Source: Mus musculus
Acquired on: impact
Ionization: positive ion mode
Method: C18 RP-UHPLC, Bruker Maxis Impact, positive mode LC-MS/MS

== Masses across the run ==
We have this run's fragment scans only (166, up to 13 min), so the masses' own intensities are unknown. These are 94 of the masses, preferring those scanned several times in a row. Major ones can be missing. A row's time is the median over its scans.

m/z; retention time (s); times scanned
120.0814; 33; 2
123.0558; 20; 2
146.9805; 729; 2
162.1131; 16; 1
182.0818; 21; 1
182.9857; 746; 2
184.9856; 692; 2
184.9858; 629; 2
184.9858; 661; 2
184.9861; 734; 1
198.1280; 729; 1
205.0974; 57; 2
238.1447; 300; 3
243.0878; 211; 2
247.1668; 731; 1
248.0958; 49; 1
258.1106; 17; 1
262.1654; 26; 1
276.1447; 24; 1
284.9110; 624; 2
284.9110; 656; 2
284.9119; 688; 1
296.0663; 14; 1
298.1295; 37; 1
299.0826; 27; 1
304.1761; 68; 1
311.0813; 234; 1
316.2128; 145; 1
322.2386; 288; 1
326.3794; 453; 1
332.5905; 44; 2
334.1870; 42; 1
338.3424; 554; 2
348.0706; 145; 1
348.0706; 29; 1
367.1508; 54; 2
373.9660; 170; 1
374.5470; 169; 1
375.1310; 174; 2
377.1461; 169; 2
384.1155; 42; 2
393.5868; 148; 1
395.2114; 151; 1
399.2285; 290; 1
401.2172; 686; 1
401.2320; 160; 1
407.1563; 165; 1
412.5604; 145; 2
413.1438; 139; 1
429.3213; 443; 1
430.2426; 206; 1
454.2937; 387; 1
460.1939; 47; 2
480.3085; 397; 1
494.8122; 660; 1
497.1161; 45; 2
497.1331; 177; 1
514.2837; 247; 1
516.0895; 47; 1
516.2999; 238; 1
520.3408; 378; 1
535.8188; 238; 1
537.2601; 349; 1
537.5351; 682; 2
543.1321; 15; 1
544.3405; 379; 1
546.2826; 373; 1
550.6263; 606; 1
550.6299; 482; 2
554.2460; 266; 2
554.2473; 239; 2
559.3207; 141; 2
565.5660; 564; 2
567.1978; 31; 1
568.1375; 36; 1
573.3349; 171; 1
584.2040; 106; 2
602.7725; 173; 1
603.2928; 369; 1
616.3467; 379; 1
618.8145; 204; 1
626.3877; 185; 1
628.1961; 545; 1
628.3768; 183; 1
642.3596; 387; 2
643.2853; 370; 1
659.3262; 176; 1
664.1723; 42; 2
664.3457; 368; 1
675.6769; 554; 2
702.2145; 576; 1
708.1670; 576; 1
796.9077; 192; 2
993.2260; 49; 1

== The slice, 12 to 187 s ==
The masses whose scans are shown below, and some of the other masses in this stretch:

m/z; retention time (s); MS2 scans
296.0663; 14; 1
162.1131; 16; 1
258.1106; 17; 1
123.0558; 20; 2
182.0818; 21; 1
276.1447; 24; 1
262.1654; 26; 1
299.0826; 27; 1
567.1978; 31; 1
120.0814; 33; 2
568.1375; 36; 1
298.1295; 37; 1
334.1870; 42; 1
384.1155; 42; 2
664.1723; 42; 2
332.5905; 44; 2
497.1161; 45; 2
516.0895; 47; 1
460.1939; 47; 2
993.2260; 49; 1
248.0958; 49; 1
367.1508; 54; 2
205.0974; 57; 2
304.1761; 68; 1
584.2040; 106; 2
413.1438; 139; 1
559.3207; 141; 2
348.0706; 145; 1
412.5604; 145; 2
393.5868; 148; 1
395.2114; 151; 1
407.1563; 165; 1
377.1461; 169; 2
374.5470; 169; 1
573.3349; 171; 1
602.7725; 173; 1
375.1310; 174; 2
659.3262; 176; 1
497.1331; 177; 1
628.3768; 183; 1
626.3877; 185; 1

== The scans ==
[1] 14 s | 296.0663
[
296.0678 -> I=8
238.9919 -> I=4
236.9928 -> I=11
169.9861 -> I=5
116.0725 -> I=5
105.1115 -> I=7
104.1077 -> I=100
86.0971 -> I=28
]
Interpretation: C8H20NO6P, seen as [M+K]+; assigned to Glycero-3-phosphocholine, C[N+](C)(C)CCOP(=O)([O-])OCC(O)CO. Class: Glycerophospholipids.
Annotated peaks: 86.0971 C5H12N+ | 104.1077 C5H14NO+ choline | 236.9928 C5H11KO6P+ (piece *CCOP(=O)([O-])OCC(O)CO) | 296.0678 precursor
Possible structures for C8H20NO6P [M+K]+ (probability): Glycero-3-phosphocholine, C[N+](C)(C)CCOP(=O)([O-])OCC(O)CO (95%) | not listed (5%)

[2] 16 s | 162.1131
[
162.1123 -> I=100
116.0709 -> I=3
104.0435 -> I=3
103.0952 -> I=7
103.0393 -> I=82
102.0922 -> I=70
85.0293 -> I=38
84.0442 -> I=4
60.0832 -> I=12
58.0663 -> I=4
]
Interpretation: Composition C7H16NO3+; not identified further.
Annotated peaks: 84.0442 C4H6NO+ | 85.0293 C4H5O2+ | 102.0922 C5H12NO+ (C2H4O2 lost) | 103.0393 C4H7O3+ (C3H9N lost) | 162.1123 precursor

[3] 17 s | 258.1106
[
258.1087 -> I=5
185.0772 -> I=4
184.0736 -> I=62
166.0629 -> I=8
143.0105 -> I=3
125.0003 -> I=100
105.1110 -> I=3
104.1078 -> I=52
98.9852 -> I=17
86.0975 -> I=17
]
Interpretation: Appears at about the same time as scan 1, and together they fit one molecule, C8H20NO6P, as [M+K]+ there and [M+H]+ here. [M+H]+ of Glycero-3-phosphocholine (C8H20NO6P); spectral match. P(=O)([O-])(OCC[N+](C)(C)C)OCC(O)CO.
Annotated peaks: 86.0975 C5H12N+ | 98.9852 H4O4P+ | 104.1078 C5H14NO+ choline | 125.0003 C2H6O4P+ | 166.0629 C5H13NO3P+ (piece *P(=O)([O-])OCC[N+](C)(C)C) | 184.0736 C5H15NO4P+ phosphocholine head group | 258.1087 precursor

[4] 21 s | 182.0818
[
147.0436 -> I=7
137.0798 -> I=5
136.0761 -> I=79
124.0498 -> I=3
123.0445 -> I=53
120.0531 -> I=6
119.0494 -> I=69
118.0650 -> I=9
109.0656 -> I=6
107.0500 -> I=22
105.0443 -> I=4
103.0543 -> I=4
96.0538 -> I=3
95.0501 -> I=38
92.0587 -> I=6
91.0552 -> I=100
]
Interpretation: [M+H]+ of Tyrosine (C9H11NO3); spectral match. NC(Cc1ccc(O)cc1)C(=O)O The spectrum does not separate it from 3-Hydroxyphenylalanine (NC(Cc1cccc(O)c1)C(=O)O).
Annotated peaks: 91.0552 C7H7+ (C2H5NO3 lost) | 95.0501 C6H7O+ (C3H5NO2 lost) | 103.0543 C8H7+ (CH5NO3 lost) | 107.0500 C7H7O+ (C2H5NO2 lost) | 109.0656 C7H9O+ (C2H3NO2 lost) | 118.0650 C8H8N+ (CH2O2 + H2O lost) | 119.0494 C8H7O+ (CH5NO2 lost) | 123.0445 C7H7O2+ (C2H5NO lost) | 136.0761 C8H10NO+ (CH2O2 lost) | 147.0436 C9H7O2+ (H2O + NH3 lost)

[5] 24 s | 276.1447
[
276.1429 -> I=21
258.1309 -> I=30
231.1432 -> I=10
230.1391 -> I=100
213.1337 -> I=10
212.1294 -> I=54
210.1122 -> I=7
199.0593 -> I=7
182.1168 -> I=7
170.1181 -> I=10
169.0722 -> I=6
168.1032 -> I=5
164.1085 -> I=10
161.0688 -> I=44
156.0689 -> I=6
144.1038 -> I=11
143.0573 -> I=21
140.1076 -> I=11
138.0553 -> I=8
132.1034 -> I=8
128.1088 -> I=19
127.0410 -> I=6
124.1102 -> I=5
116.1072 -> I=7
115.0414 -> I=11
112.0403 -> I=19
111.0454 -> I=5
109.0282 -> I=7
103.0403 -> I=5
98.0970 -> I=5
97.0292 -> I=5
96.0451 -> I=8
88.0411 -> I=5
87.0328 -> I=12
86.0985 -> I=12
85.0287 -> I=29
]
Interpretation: Composition C12H22NO6+; not identified further. Class: Carboxylic acids and derivatives.
Annotated peaks: 85.0287 C4H5O2+ | 96.0451 C5H6NO+ | 97.0292 C5H5O2+ | 98.0970 C6H12N+ | 103.0403 C4H7O3+ | 109.0282 C6H5O2+ | 111.0454 C6H7O2+ | 112.0403 C5H6NO2+ | 115.0414 C8H5N+• | 116.1072 C6H14NO+ | 138.0553 C7H8NO2+ | 140.1076 C8H14NO+ | 164.1085 C10H14NO+ | 168.1032 C9H14NO2+ | 169.0722 C5H13O6+ | 170.1181 C9H16NO2+ | 210.1122 C11H16NO3+ | 212.1294 C11H18NO3+ (CH2O2 + H2O lost) | 230.1391 C11H20NO4+ (CH2O2 lost) | 276.1429 precursor
Possible structures for C12H23NO7 [M+H-H2O]+ (probability): CC(C)CC(NCC(=O)C(O)C(O)C(O)CO)C(=O)O (18%) | CC(C)CC(NC(C=O)C(O)C(O)C(O)CO)C(=O)O (16%) | not listed (66%)

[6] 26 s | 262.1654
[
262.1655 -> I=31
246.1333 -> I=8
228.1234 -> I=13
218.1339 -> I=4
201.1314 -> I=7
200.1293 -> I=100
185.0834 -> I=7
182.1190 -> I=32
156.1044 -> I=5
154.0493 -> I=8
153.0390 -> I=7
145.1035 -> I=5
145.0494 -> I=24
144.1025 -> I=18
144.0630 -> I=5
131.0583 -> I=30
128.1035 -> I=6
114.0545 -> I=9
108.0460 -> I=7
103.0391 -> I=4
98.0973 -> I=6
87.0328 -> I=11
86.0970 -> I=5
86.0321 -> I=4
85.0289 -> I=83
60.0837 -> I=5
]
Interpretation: CAR 5:0;O, C12H23NO5, [M+H]+; acylcarnitine by its class-specific fragments. Only the carbons, unsaturation and extra oxygens of the chain are known.
Annotated peaks: 85.0289 C4H5O2+ | 86.0970 C5H12N+ | 98.0973 C6H12N+ | 103.0391 C4H7O3+ | 114.0545 C5H8NO2+ | 144.1025 C7H14NO2+ | 145.0494 C6H9O4+ | 182.1190 C10H16NO2+ | 200.1293 C10H18NO3+ (C2H6O2 lost) | 228.1234 C11H18NO4+ | 246.1333 C11H20NO5+ (CH4 lost) | 262.1655 precursor

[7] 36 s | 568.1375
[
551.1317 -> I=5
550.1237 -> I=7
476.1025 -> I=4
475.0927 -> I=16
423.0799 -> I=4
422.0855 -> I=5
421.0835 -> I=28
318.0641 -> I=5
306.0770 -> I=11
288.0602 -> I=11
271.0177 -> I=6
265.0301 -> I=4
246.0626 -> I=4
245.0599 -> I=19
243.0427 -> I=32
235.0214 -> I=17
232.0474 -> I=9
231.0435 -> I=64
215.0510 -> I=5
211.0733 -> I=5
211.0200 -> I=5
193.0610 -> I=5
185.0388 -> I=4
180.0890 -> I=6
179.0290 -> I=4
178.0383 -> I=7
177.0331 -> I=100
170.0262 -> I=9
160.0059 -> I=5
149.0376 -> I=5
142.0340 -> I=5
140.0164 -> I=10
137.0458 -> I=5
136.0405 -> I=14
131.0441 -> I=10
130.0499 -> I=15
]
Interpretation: Formula C20H19F2N9O9 ([M+H]+), rings plus double bonds: 15. No structure assigned.
Annotated peaks: 130.0499 C5H8NO3+ | 140.0164 C3H4F2NO3+ | 160.0059 C2H4F2NO5+ | 193.0610 C9H9N2O3+ | 423.0799 C17H11N8O6+ | 475.0927 C18H13F2N8O6+ (C2H7NO3 lost) | 550.1237 C20H18F2N9O8+ (H2O lost)

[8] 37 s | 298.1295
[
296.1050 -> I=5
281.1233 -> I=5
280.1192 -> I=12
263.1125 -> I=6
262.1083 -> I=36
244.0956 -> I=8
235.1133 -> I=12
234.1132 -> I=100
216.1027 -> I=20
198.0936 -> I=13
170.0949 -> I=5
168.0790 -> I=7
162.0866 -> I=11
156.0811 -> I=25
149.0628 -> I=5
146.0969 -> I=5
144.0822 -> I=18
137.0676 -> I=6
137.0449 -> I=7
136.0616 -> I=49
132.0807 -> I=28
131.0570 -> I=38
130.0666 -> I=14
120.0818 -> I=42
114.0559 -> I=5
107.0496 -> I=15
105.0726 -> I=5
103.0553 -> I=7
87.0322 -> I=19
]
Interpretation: Ion C14H20NO6+, likely [M+H]+ of C14H19NO6; structure open. Class: Carboxylic acids and derivatives.
Annotated peaks: 103.0553 C8H7+ | 107.0496 C7H7O+ | 114.0559 C5H8NO2+ | 120.0818 C8H10N+ | 132.0807 C9H10N+ | 136.0616 C4H10NO4+ | 137.0449 C4H9O5+ | 144.0822 C10H10N+ | 146.0969 C10H12N+ | 156.0811 C11H10N+ | 216.1027 C13H14NO2+ | 234.1132 C13H16NO3+ (CH2O2 + H2O lost) | 262.1083 C14H16NO4+ (2 H2O lost) | 280.1192 C14H18NO5+ (H2O lost)
Possible structures for C14H19NO6 [M+H]+ (probability): O=C(O)C(Cc1ccccc1)NCC1(O)OCC(O)C1O (38%) | O=CC(O)C(O)C(O)CNC(Cc1ccccc1)C(=O)O (in silico) (3%) | not listed (59%)

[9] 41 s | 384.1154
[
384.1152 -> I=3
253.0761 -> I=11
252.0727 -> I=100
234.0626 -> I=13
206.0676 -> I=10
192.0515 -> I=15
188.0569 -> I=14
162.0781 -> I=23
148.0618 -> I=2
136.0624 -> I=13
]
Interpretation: Neutral formula C14H17N5O8 ([M+H]+); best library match S-N6-succinyladenosine, SMILES C(CC(=O)O)(Nc1ncnc2c1ncn2C1OC(CO)C(O)C1O)C(=O)O.
Annotated peaks: 136.0624 C5H6N5+ protonated adenine | 162.0781 C7H8N5+ | 206.0676 C8H8N5O2+ | 234.0626 C9H8N5O3+ | 384.1152 precursor

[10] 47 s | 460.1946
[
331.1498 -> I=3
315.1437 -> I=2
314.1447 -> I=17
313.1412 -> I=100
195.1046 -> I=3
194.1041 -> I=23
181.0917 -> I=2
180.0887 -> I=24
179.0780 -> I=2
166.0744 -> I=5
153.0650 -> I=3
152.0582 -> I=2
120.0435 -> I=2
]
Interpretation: C20H25N7O6, seen as [M+H]+; assigned to 5-methyltetrahydrofolic acid, CN1c2c(nc(N)[nH]c2=O)NCC1CNc1ccc(C(=O)NC(CCC(=O)O)C(=O)O)cc1. Class: Pteridines and derivatives.
Annotated peaks: 180.0887 C7H10N5O+ (piece *C1CNc2nc(N)[nH]c(=O)c2N1C) | 194.1041 C8H12N5O+ (piece *CC1CNc2nc(N)[nH]c(=O)c2N1C)
Possible structures for C20H25N7O6 [M+H]+ (probability): 5-methyltetrahydrofolic acid, CN1c2c(nc(N)[nH]c2=O)NCC1CNc1ccc(C(=O)NC(CCC(=O)O)C(=O)O)cc1 (94%) | not listed (6%)

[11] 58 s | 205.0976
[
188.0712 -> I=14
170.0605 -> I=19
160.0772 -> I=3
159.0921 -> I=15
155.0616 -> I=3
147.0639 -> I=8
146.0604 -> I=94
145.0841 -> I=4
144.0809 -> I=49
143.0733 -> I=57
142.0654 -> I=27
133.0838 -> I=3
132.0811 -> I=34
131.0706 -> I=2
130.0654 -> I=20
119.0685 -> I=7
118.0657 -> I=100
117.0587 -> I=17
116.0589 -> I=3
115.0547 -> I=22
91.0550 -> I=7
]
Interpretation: [M+H]+ of Tryptophan (C11H12N2O2); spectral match. c1[nH]c2ccccc2c1CC(N)C(=O)O Regioisomers cannot be ruled out by MS2. (Indoles and derivatives).
Annotated peaks: 91.0550 C7H7+ | 115.0547 C9H7+ (C2H6N2O2 lost) | 118.0657 C8H8N+ (piece *c1c[nH]c2ccccc12) | 130.0654 C9H8N+ indolylmethyl (quinolinium) | 132.0811 C9H10N+ (piece *Cc1c[nH]c2ccccc12) | 142.0654 C10H8N+ (CH5NO2 lost) | 143.0733 C10H9N+• | 144.0809 C10H10N+ (CH3NO2 lost) | 146.0604 C9H8NO+ (C2H5NO lost) | 159.0921 C10H11N2+ tryptophan immonium | 170.0605 C11H8NO+ (H2O + NH3 lost) | 188.0712 C11H10NO2+ (NH3 lost)

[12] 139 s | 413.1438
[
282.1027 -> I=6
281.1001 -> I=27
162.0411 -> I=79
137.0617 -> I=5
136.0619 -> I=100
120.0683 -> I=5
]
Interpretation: C15H20N6O8, seen as [M+H]+. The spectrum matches N6-Threonylcarbamoyladenosine, CC(O)C(NC(=O)Nc1ncnc2c1ncn2C1OC(CO)C(O)C1O)C(=O)O (MSI level 2). Class: Nucleosides, nucleotides, and analogues / Purine nucleosides.
Annotated peaks: 136.0619 C5H6N5+ protonated adenine | 281.1001 C10H13N6O4+ (piece *n1cnc2c(NC(=O)NC(C(=O)O)C(C)O)ncnc21)

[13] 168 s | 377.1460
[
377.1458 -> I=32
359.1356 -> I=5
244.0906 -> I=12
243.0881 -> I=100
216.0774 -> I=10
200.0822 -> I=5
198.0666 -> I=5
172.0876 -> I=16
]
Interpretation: Putatively Riboflavin (C17H20N4O6, [M+H]+): Cc1cc2nc3c(=O)[nH]c(=O)nc-3n(CC(O)C(O)C(O)CO)c2cc1C.
Annotated peaks: 172.0876 C10H10N3+ | 198.0666 C11H8N3O+ | 200.0822 C11H10N3O+ | 359.1356 C17H19N4O5+ (H2O lost) | 377.1458 precursor

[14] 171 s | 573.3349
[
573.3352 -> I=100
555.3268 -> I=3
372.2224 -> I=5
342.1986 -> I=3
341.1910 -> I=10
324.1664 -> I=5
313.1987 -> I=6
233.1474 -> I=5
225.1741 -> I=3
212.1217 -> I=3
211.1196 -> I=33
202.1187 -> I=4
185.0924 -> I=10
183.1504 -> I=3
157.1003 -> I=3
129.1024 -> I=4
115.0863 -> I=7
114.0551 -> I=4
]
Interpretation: Ion C24H45N8O8+, likely [M+H]+ of C24H44N8O8; structure open.
Annotated peaks: 114.0551 C5H8NO2+ | 115.0863 C5H11N2O+ | 129.1024 C6H13N2O+ | 183.1504 C10H19N2O+ | 185.0924 C8H13N2O3+ | 202.1187 C8H16N3O3+ | 211.1196 C9H15N4O2+ | 341.1910 C9H25N8O6+ | 342.1986 C11H28N5O7+ | 372.2224 C11H30N7O7+ | 555.3268 C24H43N8O7+ (H2O lost) | 573.3352 precursor

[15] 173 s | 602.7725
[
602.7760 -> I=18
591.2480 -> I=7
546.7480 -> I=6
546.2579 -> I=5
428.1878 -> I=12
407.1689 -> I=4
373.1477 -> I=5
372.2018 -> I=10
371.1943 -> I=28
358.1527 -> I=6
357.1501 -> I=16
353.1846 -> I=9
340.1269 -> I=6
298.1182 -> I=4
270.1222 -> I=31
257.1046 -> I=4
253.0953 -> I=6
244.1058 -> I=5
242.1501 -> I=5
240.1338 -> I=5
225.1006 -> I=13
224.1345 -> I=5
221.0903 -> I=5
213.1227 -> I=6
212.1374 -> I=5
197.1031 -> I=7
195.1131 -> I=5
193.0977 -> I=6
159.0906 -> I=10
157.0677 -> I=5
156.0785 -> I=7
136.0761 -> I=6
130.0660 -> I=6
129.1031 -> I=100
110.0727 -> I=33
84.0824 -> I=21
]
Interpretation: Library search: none. No confident formula. Low-mass fragments fit 136.0761 C8H10NO+, 130.0660 C9H8N+, 129.1031 C6H13N2O+.

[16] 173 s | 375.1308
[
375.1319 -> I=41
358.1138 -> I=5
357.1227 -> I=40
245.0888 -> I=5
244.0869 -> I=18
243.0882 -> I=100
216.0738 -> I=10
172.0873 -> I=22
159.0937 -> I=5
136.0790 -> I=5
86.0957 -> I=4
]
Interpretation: Ion C17H19N4O6+, likely [M+H]+ of C17H18N4O6; structure open. Class: Pteridines and derivatives.
Annotated peaks: 172.0873 C10H10N3+ | 243.0882 C12H11N4O2+ | 244.0869 C16H10N3+ | 375.1319 precursor
Possible structures for C17H18N4O6 [M+H]+ (probability): Vitamin B2 aldehyde, Cc1cc2nc3c(=O)[nH]c(=O)nc-3n(CC(O)C(O)C(O)C=O)c2cc1C (17%) | 1-(a-ribofuranosyl)-lumichrome, Cc1cc2nc3c(=O)[nH]c(=O)n(C4OC(CO)C(O)C4O)c3nc2cc1C (6%) | Cc1cc2nc3c(=O)[nH]c(=O)nc-3n(CC3OC(O)C(O)C3O)c2cc1C (4%) | not listed (73%)

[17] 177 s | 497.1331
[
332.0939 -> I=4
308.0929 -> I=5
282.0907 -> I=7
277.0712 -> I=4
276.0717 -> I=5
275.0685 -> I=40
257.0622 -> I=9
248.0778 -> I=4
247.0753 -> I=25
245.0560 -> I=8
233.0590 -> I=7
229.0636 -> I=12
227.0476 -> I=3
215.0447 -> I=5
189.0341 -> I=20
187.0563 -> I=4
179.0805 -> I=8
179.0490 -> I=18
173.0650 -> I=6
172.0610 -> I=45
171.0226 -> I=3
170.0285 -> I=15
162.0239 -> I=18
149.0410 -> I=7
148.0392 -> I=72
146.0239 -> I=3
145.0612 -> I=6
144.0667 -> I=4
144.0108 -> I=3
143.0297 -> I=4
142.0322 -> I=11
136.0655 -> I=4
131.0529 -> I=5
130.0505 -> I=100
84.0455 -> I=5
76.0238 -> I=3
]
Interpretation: Ion C20H25N4O9S+, likely [M+H]+ of C20H24N4O9S; structure open. Class: Carboxylic acids and derivatives.
Annotated peaks: 84.0455 C4H6NO+ | 130.0505 C5H8NO3+ | 142.0322 C6H8NOS+ | 144.0667 C6H10NO3+ | 145.0612 C5H9N2O3+ | 148.0392 C8H6NO2+ | 172.0610 C7H10NO4+ | 257.0622 C6H13N2O9+
Possible structures for C20H24N4O9S [M+H]+ (probability): CC(=O)NC(CCC(=O)NC(CSC(=O)c1ccccc1NC=O)C(=O)NCC(=O)O)C(=O)O (in silico) (10%) | not listed (90%)

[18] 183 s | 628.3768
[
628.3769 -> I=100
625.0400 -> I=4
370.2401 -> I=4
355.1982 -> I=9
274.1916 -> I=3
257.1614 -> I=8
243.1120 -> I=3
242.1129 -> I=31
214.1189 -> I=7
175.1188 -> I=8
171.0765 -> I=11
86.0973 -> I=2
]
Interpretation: Ion C27H50N9O8+, likely [M+H]+ of C27H49N9O8; structure open.
Annotated peaks: 86.0973 C5H12N+ | 171.0765 C7H11N2O3+ | 175.1188 C6H15N4O2+ | 214.1189 C9H16N3O3+ | 242.1129 C8H14N6O3+• | 257.1614 C11H21N4O3+ | 274.1916 C16H24N3O+ | 355.1982 C16H27N4O5+ | 628.3769 precursor

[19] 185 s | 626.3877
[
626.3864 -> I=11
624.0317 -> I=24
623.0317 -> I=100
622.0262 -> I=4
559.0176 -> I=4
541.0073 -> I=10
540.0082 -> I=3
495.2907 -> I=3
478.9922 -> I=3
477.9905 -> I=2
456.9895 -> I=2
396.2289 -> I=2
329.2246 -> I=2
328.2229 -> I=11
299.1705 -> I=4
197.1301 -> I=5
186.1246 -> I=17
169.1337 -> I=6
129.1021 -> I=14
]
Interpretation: Ion C29H52N7O8+, likely [M+H]+ of C29H51N7O8; structure open. Much of the strong signal is not assigned to this ion.

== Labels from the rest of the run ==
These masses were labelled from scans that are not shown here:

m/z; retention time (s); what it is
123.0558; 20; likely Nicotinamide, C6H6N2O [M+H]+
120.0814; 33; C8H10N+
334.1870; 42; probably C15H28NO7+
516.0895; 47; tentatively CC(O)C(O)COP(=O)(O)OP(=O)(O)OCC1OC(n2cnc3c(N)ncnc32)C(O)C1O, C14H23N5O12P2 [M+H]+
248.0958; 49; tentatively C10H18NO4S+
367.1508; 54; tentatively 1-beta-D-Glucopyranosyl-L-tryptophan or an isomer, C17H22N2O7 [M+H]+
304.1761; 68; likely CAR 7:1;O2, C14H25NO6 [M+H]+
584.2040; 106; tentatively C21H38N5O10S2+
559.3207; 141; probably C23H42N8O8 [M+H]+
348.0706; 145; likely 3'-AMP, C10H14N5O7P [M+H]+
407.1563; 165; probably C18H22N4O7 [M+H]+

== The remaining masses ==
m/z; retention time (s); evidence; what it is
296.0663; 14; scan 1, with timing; probably [M+K]+ of the molecule that gives 258.1106 (putatively Glycero-3-phosphocholine)
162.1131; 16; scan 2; C7H16NO3+
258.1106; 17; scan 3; putatively Glycero-3-phosphocholine, C8H20NO6P [M+H]+
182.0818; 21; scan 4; putatively Tyrosine or an isomer, C9H11NO3 [M+H]+
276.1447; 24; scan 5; C12H22NO6+
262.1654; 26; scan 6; CAR 5:0;O, C12H23NO5 [M+H]+
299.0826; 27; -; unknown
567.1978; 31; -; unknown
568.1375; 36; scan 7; probably C20H19F2N9O9 [M+H]+
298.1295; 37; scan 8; probably C14H19NO6 [M+H]+
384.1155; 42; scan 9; putatively S-N6-succinyladenosine, C14H17N5O8 [M+H]+
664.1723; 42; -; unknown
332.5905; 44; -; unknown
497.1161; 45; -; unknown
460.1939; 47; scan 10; 5-methyltetrahydrofolic acid, C20H25N7O6 [M+H]+
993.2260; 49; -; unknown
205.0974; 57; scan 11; putatively Tryptophan, C11H12N2O2 [M+H]+
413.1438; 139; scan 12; putatively N6-Threonylcarbamoyladenosine, C15H20N6O8 [M+H]+
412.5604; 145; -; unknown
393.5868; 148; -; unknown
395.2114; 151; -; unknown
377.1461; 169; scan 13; putatively Riboflavin, C17H20N4O6 [M+H]+
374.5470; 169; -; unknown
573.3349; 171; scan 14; probably C24H44N8O8 [M+H]+
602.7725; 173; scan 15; unknown
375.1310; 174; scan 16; probably C17H18N4O6 [M+H]+
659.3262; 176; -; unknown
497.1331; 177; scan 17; probably C20H24N4O9S [M+H]+
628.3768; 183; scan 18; probably C27H49N9O8 [M+H]+
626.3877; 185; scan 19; probably C29H51N7O8 [M+H]+ (the spectrum may be mixed)

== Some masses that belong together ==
- At 17 s, 2 masses probably come from one molecule, putatively Glycero-3-phosphocholine (C8H20NO6P): 258.1106 [M+H]+ and 296.0663 [M+K]+.